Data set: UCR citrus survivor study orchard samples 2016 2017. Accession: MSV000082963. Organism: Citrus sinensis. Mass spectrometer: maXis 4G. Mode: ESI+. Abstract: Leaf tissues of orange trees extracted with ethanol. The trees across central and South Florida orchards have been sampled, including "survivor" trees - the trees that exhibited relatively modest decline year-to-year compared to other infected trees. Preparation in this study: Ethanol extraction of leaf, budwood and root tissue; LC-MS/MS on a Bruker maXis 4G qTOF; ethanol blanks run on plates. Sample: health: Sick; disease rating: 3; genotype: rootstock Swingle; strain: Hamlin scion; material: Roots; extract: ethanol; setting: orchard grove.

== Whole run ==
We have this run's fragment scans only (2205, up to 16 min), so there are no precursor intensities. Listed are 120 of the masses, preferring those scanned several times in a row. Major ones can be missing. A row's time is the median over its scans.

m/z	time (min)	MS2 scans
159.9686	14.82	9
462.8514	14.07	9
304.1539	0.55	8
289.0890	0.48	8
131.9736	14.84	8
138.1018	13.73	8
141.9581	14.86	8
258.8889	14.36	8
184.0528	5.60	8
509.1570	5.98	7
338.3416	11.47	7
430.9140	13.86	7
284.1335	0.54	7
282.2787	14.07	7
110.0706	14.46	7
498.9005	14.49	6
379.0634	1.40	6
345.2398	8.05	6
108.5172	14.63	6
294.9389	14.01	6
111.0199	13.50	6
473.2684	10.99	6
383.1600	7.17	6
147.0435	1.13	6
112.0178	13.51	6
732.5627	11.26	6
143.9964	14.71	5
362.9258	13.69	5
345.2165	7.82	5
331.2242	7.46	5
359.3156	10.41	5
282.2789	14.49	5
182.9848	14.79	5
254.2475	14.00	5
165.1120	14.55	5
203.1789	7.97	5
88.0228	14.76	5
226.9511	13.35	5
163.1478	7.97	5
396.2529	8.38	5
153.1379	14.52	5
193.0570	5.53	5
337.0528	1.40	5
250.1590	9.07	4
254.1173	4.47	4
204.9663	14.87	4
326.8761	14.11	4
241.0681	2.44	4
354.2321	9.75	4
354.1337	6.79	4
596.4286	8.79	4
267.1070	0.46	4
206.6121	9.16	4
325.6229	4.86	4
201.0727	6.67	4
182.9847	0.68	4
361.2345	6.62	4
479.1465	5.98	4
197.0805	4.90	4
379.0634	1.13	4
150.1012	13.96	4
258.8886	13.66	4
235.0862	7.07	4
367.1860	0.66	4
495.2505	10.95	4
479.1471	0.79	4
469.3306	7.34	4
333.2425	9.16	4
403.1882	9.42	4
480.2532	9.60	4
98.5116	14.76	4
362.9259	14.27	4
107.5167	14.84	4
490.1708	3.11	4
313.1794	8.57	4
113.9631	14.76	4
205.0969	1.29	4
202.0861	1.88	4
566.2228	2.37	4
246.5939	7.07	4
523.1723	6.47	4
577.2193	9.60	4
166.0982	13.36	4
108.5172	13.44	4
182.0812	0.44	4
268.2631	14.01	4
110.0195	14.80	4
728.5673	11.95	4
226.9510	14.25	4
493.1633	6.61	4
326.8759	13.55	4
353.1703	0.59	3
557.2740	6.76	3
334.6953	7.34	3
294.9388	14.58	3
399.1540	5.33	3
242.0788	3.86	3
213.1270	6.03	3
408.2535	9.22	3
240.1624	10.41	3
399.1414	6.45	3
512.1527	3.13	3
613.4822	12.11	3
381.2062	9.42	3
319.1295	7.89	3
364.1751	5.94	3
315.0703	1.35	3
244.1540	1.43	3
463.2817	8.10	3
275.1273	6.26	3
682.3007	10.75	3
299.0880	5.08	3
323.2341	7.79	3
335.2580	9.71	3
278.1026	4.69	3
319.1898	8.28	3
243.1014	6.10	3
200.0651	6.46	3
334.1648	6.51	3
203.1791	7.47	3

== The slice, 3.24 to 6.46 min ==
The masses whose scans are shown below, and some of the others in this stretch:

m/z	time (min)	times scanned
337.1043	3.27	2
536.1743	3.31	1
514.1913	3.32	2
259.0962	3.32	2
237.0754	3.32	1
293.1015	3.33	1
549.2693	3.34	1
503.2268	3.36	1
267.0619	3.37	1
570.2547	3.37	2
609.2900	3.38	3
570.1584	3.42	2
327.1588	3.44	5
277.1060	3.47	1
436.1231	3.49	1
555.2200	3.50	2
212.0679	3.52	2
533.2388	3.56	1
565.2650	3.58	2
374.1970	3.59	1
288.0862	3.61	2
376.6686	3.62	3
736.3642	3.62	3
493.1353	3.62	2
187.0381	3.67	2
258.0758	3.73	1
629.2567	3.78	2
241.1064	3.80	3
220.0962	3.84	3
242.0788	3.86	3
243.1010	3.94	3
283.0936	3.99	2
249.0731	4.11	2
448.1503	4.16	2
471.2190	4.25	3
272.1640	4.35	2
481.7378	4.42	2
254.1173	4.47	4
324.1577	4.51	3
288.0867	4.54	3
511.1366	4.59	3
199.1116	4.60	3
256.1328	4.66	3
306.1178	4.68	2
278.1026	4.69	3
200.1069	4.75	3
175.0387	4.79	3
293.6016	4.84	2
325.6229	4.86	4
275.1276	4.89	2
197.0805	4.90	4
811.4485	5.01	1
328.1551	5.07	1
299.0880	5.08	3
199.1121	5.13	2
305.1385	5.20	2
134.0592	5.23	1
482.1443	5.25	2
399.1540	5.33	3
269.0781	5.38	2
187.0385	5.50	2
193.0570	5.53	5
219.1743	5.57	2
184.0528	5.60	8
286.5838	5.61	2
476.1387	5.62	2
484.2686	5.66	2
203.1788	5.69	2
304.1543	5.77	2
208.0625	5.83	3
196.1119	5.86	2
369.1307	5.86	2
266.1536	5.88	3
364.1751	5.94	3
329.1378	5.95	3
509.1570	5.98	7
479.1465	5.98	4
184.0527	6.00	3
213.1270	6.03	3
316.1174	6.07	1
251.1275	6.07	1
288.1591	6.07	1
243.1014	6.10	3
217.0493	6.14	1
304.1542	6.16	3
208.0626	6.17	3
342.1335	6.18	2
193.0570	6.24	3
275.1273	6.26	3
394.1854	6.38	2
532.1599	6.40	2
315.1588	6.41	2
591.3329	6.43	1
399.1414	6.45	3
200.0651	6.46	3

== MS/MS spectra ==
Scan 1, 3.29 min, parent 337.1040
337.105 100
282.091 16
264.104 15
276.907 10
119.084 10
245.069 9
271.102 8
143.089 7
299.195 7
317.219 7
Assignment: Best ion formula, uncertain: C20H17O5+. This scan alone may not settle the call.

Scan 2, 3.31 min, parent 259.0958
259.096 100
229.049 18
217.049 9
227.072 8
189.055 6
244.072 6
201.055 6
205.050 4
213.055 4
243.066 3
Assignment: Likely formula C15H14O4 ([M+H]+, ion C15H15O4+). (p = 0.86).
Chance of each structure for C15H14O4 [M+H]+: Xanthoxyletin, COc1c2c(cc3oc(=O)ccc13)OC(C)(C)C=C2, p=0.24 | 5-Methoxyseselin, COc1cc2c(c3oc(=O)ccc13)C=CC(C)(C)O2, p=0.07 | something else, p=0.69
Fragment ions: 189.055 C11H9O3+ loss of C4H6O | 201.055 C12H9O3+ loss of C3H6O | 205.050 C11H9O4+ loss of C4H6 | 213.055 C13H9O3+ loss of C2H6O | 217.049 C12H9O4+ loss of C3H6 | 229.049 C13H9O4+ loss of C2H6 | 243.066 C14H11O4+ loss of CH4 | 259.096 C15H15O4+ precursor

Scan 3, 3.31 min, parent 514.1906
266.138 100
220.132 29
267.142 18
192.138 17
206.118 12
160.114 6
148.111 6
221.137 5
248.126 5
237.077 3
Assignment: Best ion formula, uncertain: C23H32NO12+. This ion alone may not settle the call. (p = 0.57).
Fragment ions: 148.111 C10H14N+ | 192.138 C12H18NO+ | 206.118 C12H16NO2+ | 220.132 C13H18NO2+ | 248.126 C14H18NO3+ | 266.138 C14H20NO4+

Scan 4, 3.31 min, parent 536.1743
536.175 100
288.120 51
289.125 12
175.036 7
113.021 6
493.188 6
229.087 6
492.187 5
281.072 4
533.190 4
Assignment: Best ion formula, uncertain: C23H31NNaO12+. This scan alone may not settle the call. (p = 0.69).
Fragment ions: 113.021 C3H6NaO3+ | 175.036 C8H8NaO3+ | 536.175 C23H31NNaO12+ precursor

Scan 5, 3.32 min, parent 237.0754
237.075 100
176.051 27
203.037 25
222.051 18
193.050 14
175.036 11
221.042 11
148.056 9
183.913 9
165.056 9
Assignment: Likely formula C12H12O5 ([M+H]+, ion C12H13O5+).

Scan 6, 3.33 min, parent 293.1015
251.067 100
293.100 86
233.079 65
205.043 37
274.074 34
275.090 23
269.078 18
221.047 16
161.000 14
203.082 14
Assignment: Best ion formula, uncertain: C15H17O6+. Much of the strong signal is not assigned to this ion.

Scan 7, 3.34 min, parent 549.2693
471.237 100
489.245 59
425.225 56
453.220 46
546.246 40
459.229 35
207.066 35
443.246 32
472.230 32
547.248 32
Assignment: Best ion formula, uncertain: C29H41O10+. (p = 0.57).
Fragment ions: 207.066 C11H11O4+ | 471.237 C27H35O7+ loss of C2H6O3 | 489.245 C27H37O8+ loss of C2H4O2

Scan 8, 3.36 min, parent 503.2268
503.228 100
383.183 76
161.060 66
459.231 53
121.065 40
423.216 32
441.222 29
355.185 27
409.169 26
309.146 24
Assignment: Best ion formula, uncertain: C27H35O9+. (p = 0.57).
Chance of each structure for C27H34O9 [M+H]+: Cyclocalamin, COC(=O)CC1OC(C)(C)C2C(=O)C(O)C3(C)C(CCC4(C)C(c5ccoc5)OC(=O)C5OC543)C12C, p=0.15 | Isocyclocalamin, COC(=O)CC1OC(C)(C)C2C(O)C(=O)C3(C)C(CCC4(C)C(c5ccoc5)OC(=O)C5OC543)C12C, p=0.13 | COC(=O)CC(O)C12COC(C)(C)C1CC(=O)C1(C)C2CCC2(C)C(c3ccoc3)OC(=O)C3OC321, p=0.04 | something else, p=0.68
Fragment ions: 121.065 C8H9O+ | 161.060 C10H9O2+ | 309.146 C20H21O3+ | 383.183 C23H27O5+ | 423.216 C26H31O5+ loss of CH4O4 | 503.228 C27H35O9+ precursor

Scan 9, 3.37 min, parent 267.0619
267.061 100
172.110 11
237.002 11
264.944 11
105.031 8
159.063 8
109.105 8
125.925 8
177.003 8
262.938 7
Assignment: Composition C14H12NaO4+; not identified further. This ion alone may not settle the call.

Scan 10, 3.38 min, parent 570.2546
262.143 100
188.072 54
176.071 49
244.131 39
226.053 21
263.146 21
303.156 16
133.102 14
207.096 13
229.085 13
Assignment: Best ion formula, uncertain: C27H40NO12+. (p = 0.57).
Fragment ions: 133.102 C10H13+ | 176.071 C10H10NO2+ | 226.053 C6H12NO8+ | 229.085 C14H13O3+ | 244.131 C15H18NO2+ | 262.143 C15H20NO3+ | 303.156 C18H23O4+

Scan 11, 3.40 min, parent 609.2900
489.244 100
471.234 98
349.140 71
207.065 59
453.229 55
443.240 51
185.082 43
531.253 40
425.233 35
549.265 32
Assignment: Best ion formula, uncertain: C31H45O12+. (p = 0.66).
Fragment ions: 207.065 C11H11O4+ | 443.240 C26H35O6+ | 453.229 C20H37O11+ | 471.234 C27H35O7+ | 489.244 C27H37O8+ | 531.253 C29H39O9+ loss of C2H6O3 | 549.265 C29H41O10+ loss of C2H4O2

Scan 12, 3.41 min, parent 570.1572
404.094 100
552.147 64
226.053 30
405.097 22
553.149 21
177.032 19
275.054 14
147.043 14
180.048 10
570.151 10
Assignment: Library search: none. Formula candidates: C32H28NO7S+ 0.14. Precursor loses H2O to 552.147.

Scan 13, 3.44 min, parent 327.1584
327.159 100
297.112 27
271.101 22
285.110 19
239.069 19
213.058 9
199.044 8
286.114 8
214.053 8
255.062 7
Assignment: Best ion formula, uncertain: C20H23O4+.

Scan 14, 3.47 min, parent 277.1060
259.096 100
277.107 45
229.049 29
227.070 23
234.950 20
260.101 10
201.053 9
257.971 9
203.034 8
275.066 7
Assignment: Likely formula C15H16O5 ([M+H]+, ion C15H17O5+). This scan alone may not settle the call. (p = 0.76).
Fragment ions: 201.053 C12H9O3+ loss of C3H8O2 | 203.034 C11H7O4+ loss of C4H10O | 227.070 C14H11O3+ | 229.049 C13H9O4+ | 259.096 C15H15O4+ loss of H2O | 277.107 C15H17O5+ precursor

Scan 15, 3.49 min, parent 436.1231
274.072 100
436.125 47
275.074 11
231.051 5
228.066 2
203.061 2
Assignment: Likely formula C20H21NO10 ([M+H]+, ion C20H22NO10+). (p = 0.90).
Fragment ions: 274.072 C14H12NO5+ | 436.125 C20H22NO10+ precursor

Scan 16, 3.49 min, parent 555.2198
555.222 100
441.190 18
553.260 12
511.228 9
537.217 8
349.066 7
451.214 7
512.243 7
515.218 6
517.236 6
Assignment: Best ion formula, uncertain: C28H36NaO10+.

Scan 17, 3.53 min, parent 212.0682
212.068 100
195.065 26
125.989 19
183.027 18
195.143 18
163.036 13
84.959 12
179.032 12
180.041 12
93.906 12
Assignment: Composition C11H11NNaO2+; not identified further. This ion alone may not settle the call.

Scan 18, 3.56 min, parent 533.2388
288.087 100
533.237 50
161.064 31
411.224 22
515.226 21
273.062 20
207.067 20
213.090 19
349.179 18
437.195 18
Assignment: Best ion formula, uncertain: C29H33N4O6+. (p = 0.54).
Fragment ions: 207.067 C12H7N4+ | 213.090 C14H13O2+ | 273.062 C12H9N4O4+ | 288.087 C15H14NO5+ | 349.179 C23H25O3+ | 515.226 C29H31N4O5+ loss of H2O | 533.237 C29H33N4O6+ precursor

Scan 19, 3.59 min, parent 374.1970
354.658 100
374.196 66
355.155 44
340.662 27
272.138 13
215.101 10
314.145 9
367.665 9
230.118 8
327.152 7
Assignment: Composition C21H28NO5+; not identified further. This scan alone may not settle the call. Much of the strong signal is not assigned to this ion.

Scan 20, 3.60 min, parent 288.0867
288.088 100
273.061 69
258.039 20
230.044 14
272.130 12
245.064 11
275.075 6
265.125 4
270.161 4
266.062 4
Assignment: Likely formula C15H13NO5 ([M+H]+, ion C15H14NO5+). (p = 0.79). Likely class: Quinolines and derivatives.
Chance of each structure for C15H13NO5 [M+H]+: Citrusinine II, COc1c(O)cc(O)c2c(=O)c3cccc(O)c3n(C)c12, p=0.09 | methyl 4,9-dimethoxyfuro[2,3-g]isoquinoline-2-carboxylate, COC(=O)c1cc2c(OC)c3cnccc3c(OC)c2o1, p=0.05 | Grandisine III, COc1c(O)ccc2c(=O)c3c(O)cc(O)cc3n(C)c12, p=0.05 | something else, p=0.81
Fragment ions: 230.044 C12H8NO4+ loss of C3H6O | 258.039 C13H8NO5+ loss of C2H6 | 288.088 C15H14NO5+ precursor

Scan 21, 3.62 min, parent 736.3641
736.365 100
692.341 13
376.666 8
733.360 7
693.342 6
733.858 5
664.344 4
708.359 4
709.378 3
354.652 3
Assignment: Likely formula C35H51N7O9 ([M+Na]+, ion C35H51N7NaO9+).

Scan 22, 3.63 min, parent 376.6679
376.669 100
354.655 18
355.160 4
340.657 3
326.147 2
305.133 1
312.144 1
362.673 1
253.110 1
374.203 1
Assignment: Likely inorganic or metal-containing ion. This scan alone may not settle the call. (p = 0.78)

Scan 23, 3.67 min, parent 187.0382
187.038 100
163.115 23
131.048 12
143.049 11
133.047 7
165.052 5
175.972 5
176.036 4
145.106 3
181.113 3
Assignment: Best ion formula, uncertain: C11H7O3+.

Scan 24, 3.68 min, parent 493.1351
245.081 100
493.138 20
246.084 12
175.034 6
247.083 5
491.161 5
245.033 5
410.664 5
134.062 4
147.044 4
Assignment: Best ion formula, uncertain: C23H25O12+. (p = 0.57).
Fragment ions: 147.044 C9H7O2+ | 245.081 C14H13O4+

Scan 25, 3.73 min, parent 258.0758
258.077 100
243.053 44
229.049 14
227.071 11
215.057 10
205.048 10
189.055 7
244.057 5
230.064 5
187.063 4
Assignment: Best ion formula, uncertain: C14H12NO4+. (p = 0.59).
Fragment ions: 189.055 C11H9O3+ loss of C3H3NO | 205.048 C11H9O4+ loss of C3H3N | 229.049 C13H9O4+ loss of CH3N | 258.077 C14H12NO4+ precursor

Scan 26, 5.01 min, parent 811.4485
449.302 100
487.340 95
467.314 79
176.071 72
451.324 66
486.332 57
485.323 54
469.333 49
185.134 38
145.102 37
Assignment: Best ion formula, uncertain: C42H67O15+. (p = 0.77).
Chance of each structure for C42H66O15 [M+H]+: CC1OC(OC2CCC3(C)C(CCC4(C)C3C=CC3=C5CC(C)(C(=O)O)CCC5(CO)C(O)CC34C)C2(C)CO)C(O)C(OC2OC(CO)C(O)C(O)C2O)C1O, p=0.14 | something else, p=0.86
Fragment ions: 145.102 C11H13+ | 449.302 C30H41O3+ | 451.324 C23H47O8+ | 467.314 C30H43O4+ | 485.323 C30H45O5+ | 487.340 C30H47O5+

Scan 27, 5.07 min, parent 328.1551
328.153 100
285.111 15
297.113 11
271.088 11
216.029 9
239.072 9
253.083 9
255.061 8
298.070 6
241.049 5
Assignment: Best ion formula, uncertain: C19H22NO4+. (p = 0.85).
Fragment ions: 216.029 C11H6NO4+ | 241.049 C14H9O4+ loss of C5H13N | 253.083 C16H13O3+ loss of C3H9NO | 285.111 C17H17O4+ loss of C2H5N | 297.113 C18H17O4+ loss of CH5N | 328.153 C19H22NO4+ precursor

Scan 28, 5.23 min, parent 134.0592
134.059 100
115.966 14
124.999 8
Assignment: Composition C8H8NO+; not identified further. This scan alone may not settle the call.

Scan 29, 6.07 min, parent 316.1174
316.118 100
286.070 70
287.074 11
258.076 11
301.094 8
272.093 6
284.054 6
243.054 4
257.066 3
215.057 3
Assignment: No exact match. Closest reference: buxifoliadine-H, COc1c(O)ccc2c(=O)c3c(O)cc(O)c(OC)c3n(C)c12 ([M+H]+ 318.0972), shifted by -1.9793 (+CH2 -O). Likely C17H17NO5, observed as [M+H]+. The scaffold is a hypothesis.
Fragment ions: 258.076 C14H12NO4+ loss of C3H6O | 272.093 C15H14NO4+ loss of C2H4O | 286.070 C15H12NO5+ loss of C2H6 | 316.118 C17H18NO5+ precursor

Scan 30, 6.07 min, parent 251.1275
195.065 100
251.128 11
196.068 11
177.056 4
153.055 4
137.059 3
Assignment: Likely formula C14H18O4 ([M+H]+, ion C14H19O4+). (p = 0.98).
Fragment ions: 153.055 C8H9O3+ loss of C6H10O | 177.056 C10H9O3+ loss of C4H10O | 195.065 C10H11O4+ loss of C4H8 | 251.128 C14H19O4+ precursor

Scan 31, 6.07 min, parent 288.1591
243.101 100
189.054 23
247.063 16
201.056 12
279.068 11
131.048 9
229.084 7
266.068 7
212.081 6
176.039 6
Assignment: Composition C17H22NO3+; not identified further. (p = 0.95).
Fragment ions: 131.048 C9H7O+ | 189.054 C11H9O3+ loss of C6H13N | 229.084 C14H13O3+ loss of C3H9N | 243.101 C15H15O3+ loss of C2H7N

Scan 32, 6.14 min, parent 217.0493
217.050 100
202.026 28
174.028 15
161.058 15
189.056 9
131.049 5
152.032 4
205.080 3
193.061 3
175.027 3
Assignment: Composition C12H9O4+; not identified further. (p = 0.99).
Chance of each structure for C12H8O4 [M+H]+: 5-methoxyfuro[2,3-f]chromen-7-one, COc1cc2ccoc2c2ccc(=O)oc12, p=0.09 | 4-methoxyfuro[2,3-f]chromen-7-one, COc1cc2oc(=O)ccc2c2occc12, p=0.07 | sphondin, COc1cc2ccc(=O)oc2c2ccoc12, p=0.06 | Bergapten, COc1c2ccoc2cc2oc(=O)ccc12, p=0.05 | Isobergaptene, COc1cc2occc2c2oc(=O)ccc12, p=0.04 | something else, p=0.69
Fragment ions: 131.049 C9H7O+ loss of C3H2O3 | 161.058 C10H9O2+ loss of C2O2 | 217.050 C12H9O4+ precursor

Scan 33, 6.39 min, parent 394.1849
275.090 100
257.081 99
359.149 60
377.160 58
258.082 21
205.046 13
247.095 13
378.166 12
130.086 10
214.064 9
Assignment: Likely formula C20H24O7 ([M+NH4]+, ion C20H28NO7+). (p = 0.96). Likely class: Coumarins and derivatives.
Chance of each structure for C20H24O7 [M+NH4]+: Grandmarin isovalerate, COc1cc2c(c3oc(=O)ccc13)C(O)C(OC(=O)CC(C)C)C(C)(C)O2, p=0.06 | COc1ccc2ccc(=O)oc2c1C1OC1C(C)(O)COC(=O)CC(C)C, p=0.04 | something else, p=0.90
Fragment ions: 247.095 C14H15O4+ | 275.090 C15H15O5+ | 359.149 C20H23O6+ loss of H2O + NH3 | 377.160 C20H25O7+ loss of NH3

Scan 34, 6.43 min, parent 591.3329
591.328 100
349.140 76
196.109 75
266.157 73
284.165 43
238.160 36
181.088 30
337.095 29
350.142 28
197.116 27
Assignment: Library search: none. Formula: undetermined.

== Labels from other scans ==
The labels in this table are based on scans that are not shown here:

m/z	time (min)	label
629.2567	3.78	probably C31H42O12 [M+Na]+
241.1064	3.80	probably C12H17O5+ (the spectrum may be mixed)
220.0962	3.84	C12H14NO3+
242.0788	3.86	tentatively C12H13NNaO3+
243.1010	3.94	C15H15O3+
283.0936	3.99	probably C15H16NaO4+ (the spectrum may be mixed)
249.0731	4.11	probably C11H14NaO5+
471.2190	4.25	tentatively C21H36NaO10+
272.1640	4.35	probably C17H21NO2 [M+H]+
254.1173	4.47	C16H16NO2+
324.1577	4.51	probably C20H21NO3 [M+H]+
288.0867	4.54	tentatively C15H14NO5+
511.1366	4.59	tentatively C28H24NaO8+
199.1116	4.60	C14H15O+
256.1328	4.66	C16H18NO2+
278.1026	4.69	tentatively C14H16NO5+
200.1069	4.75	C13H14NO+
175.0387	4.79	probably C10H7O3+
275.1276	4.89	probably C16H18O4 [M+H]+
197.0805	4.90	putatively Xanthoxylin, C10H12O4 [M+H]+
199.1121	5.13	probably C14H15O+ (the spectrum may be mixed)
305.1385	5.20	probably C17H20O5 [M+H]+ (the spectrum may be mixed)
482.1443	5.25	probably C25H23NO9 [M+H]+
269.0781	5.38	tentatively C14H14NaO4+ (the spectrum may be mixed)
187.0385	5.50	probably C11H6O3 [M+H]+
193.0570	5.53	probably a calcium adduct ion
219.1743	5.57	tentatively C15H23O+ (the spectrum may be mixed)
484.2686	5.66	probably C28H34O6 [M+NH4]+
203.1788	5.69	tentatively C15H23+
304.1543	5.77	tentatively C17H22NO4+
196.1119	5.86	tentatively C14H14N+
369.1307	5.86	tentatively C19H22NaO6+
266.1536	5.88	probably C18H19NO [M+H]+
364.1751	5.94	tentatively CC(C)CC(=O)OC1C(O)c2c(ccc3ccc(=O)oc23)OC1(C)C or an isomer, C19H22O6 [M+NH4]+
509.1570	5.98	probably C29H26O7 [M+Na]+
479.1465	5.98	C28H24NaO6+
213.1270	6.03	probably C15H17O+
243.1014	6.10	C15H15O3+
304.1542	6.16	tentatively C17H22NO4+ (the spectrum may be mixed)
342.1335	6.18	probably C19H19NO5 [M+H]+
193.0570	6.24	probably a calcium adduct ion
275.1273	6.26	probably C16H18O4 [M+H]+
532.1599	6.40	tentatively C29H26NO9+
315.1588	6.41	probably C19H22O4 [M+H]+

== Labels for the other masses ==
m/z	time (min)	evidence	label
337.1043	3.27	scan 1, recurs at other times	tentatively C20H17O5+ (perhaps background, or a peak's tail)
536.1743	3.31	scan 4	tentatively C23H31NNaO12+
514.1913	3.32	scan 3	tentatively C23H32NO12+
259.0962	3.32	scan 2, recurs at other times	probably C15H14O4 [M+H]+ (perhaps background, or a peak's tail)
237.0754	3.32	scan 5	probably C12H12O5 [M+H]+
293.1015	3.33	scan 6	tentatively C15H17O6+ (the spectrum may be mixed)
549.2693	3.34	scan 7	tentatively C29H41O10+
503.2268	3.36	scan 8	tentatively C27H35O9+
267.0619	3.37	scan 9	probably C14H12NaO4+
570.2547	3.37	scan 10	tentatively C27H40NO12+
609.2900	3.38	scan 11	tentatively C31H45O12+
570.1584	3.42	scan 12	unlabelled
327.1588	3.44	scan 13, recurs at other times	tentatively C20H23O4+ (perhaps background, or a peak's tail)
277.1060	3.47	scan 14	probably C15H16O5 [M+H]+
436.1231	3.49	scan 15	probably C20H21NO10 [M+H]+
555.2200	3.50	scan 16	tentatively C28H36NaO10+
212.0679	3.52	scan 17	probably C11H11NNaO2+
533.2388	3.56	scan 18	tentatively C29H33N4O6+
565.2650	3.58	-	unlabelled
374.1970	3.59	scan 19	probably C21H28NO5+ (the spectrum may be mixed)
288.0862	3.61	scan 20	probably C15H13NO5 [M+H]+
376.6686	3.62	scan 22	probably an inorganic or metal-containing ion
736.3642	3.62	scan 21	probably C35H51N7O9 [M+Na]+
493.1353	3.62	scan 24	tentatively C23H25O12+
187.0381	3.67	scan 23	tentatively C11H7O3+
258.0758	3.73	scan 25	tentatively C14H12NO4+
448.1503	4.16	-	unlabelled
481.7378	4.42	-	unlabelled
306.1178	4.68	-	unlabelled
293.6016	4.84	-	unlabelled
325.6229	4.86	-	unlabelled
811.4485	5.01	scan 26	tentatively C42H67O15+
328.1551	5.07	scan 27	tentatively C19H22NO4+
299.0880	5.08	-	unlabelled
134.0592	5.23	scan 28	probably C8H8NO+
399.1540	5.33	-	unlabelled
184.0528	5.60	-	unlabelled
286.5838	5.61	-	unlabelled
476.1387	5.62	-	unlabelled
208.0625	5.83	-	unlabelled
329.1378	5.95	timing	probably [M+H-H2O]+ of the molecule that gives 364.1751 (C19H22O6)
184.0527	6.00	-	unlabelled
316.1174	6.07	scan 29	probably C17H17NO5 [M+H]+
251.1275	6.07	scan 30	probably C14H18O4 [M+H]+
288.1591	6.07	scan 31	C17H22NO3+
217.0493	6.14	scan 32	C12H9O4+
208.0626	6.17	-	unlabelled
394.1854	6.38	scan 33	probably C20H24O7 [M+NH4]+
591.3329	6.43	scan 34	unlabelled
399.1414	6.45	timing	probably [M+Na]+ of the molecule that gives 394.1854 (C20H24O7)
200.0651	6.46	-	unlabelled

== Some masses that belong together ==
- At 5.94 min, 2 masses probably come from one molecule, tentatively CC(C)CC(=O)OC1C(O)c2c(ccc3ccc(=O)oc23)OC1(C)C or an isomer (C19H22O6): 364.1751 [M+NH4]+ and 329.1378 [M+H-H2O]+.
- At 6.38 min, 2 masses probably come from one molecule, C20H24O7: 394.1854 [M+NH4]+ and 399.1414 [M+Na]+.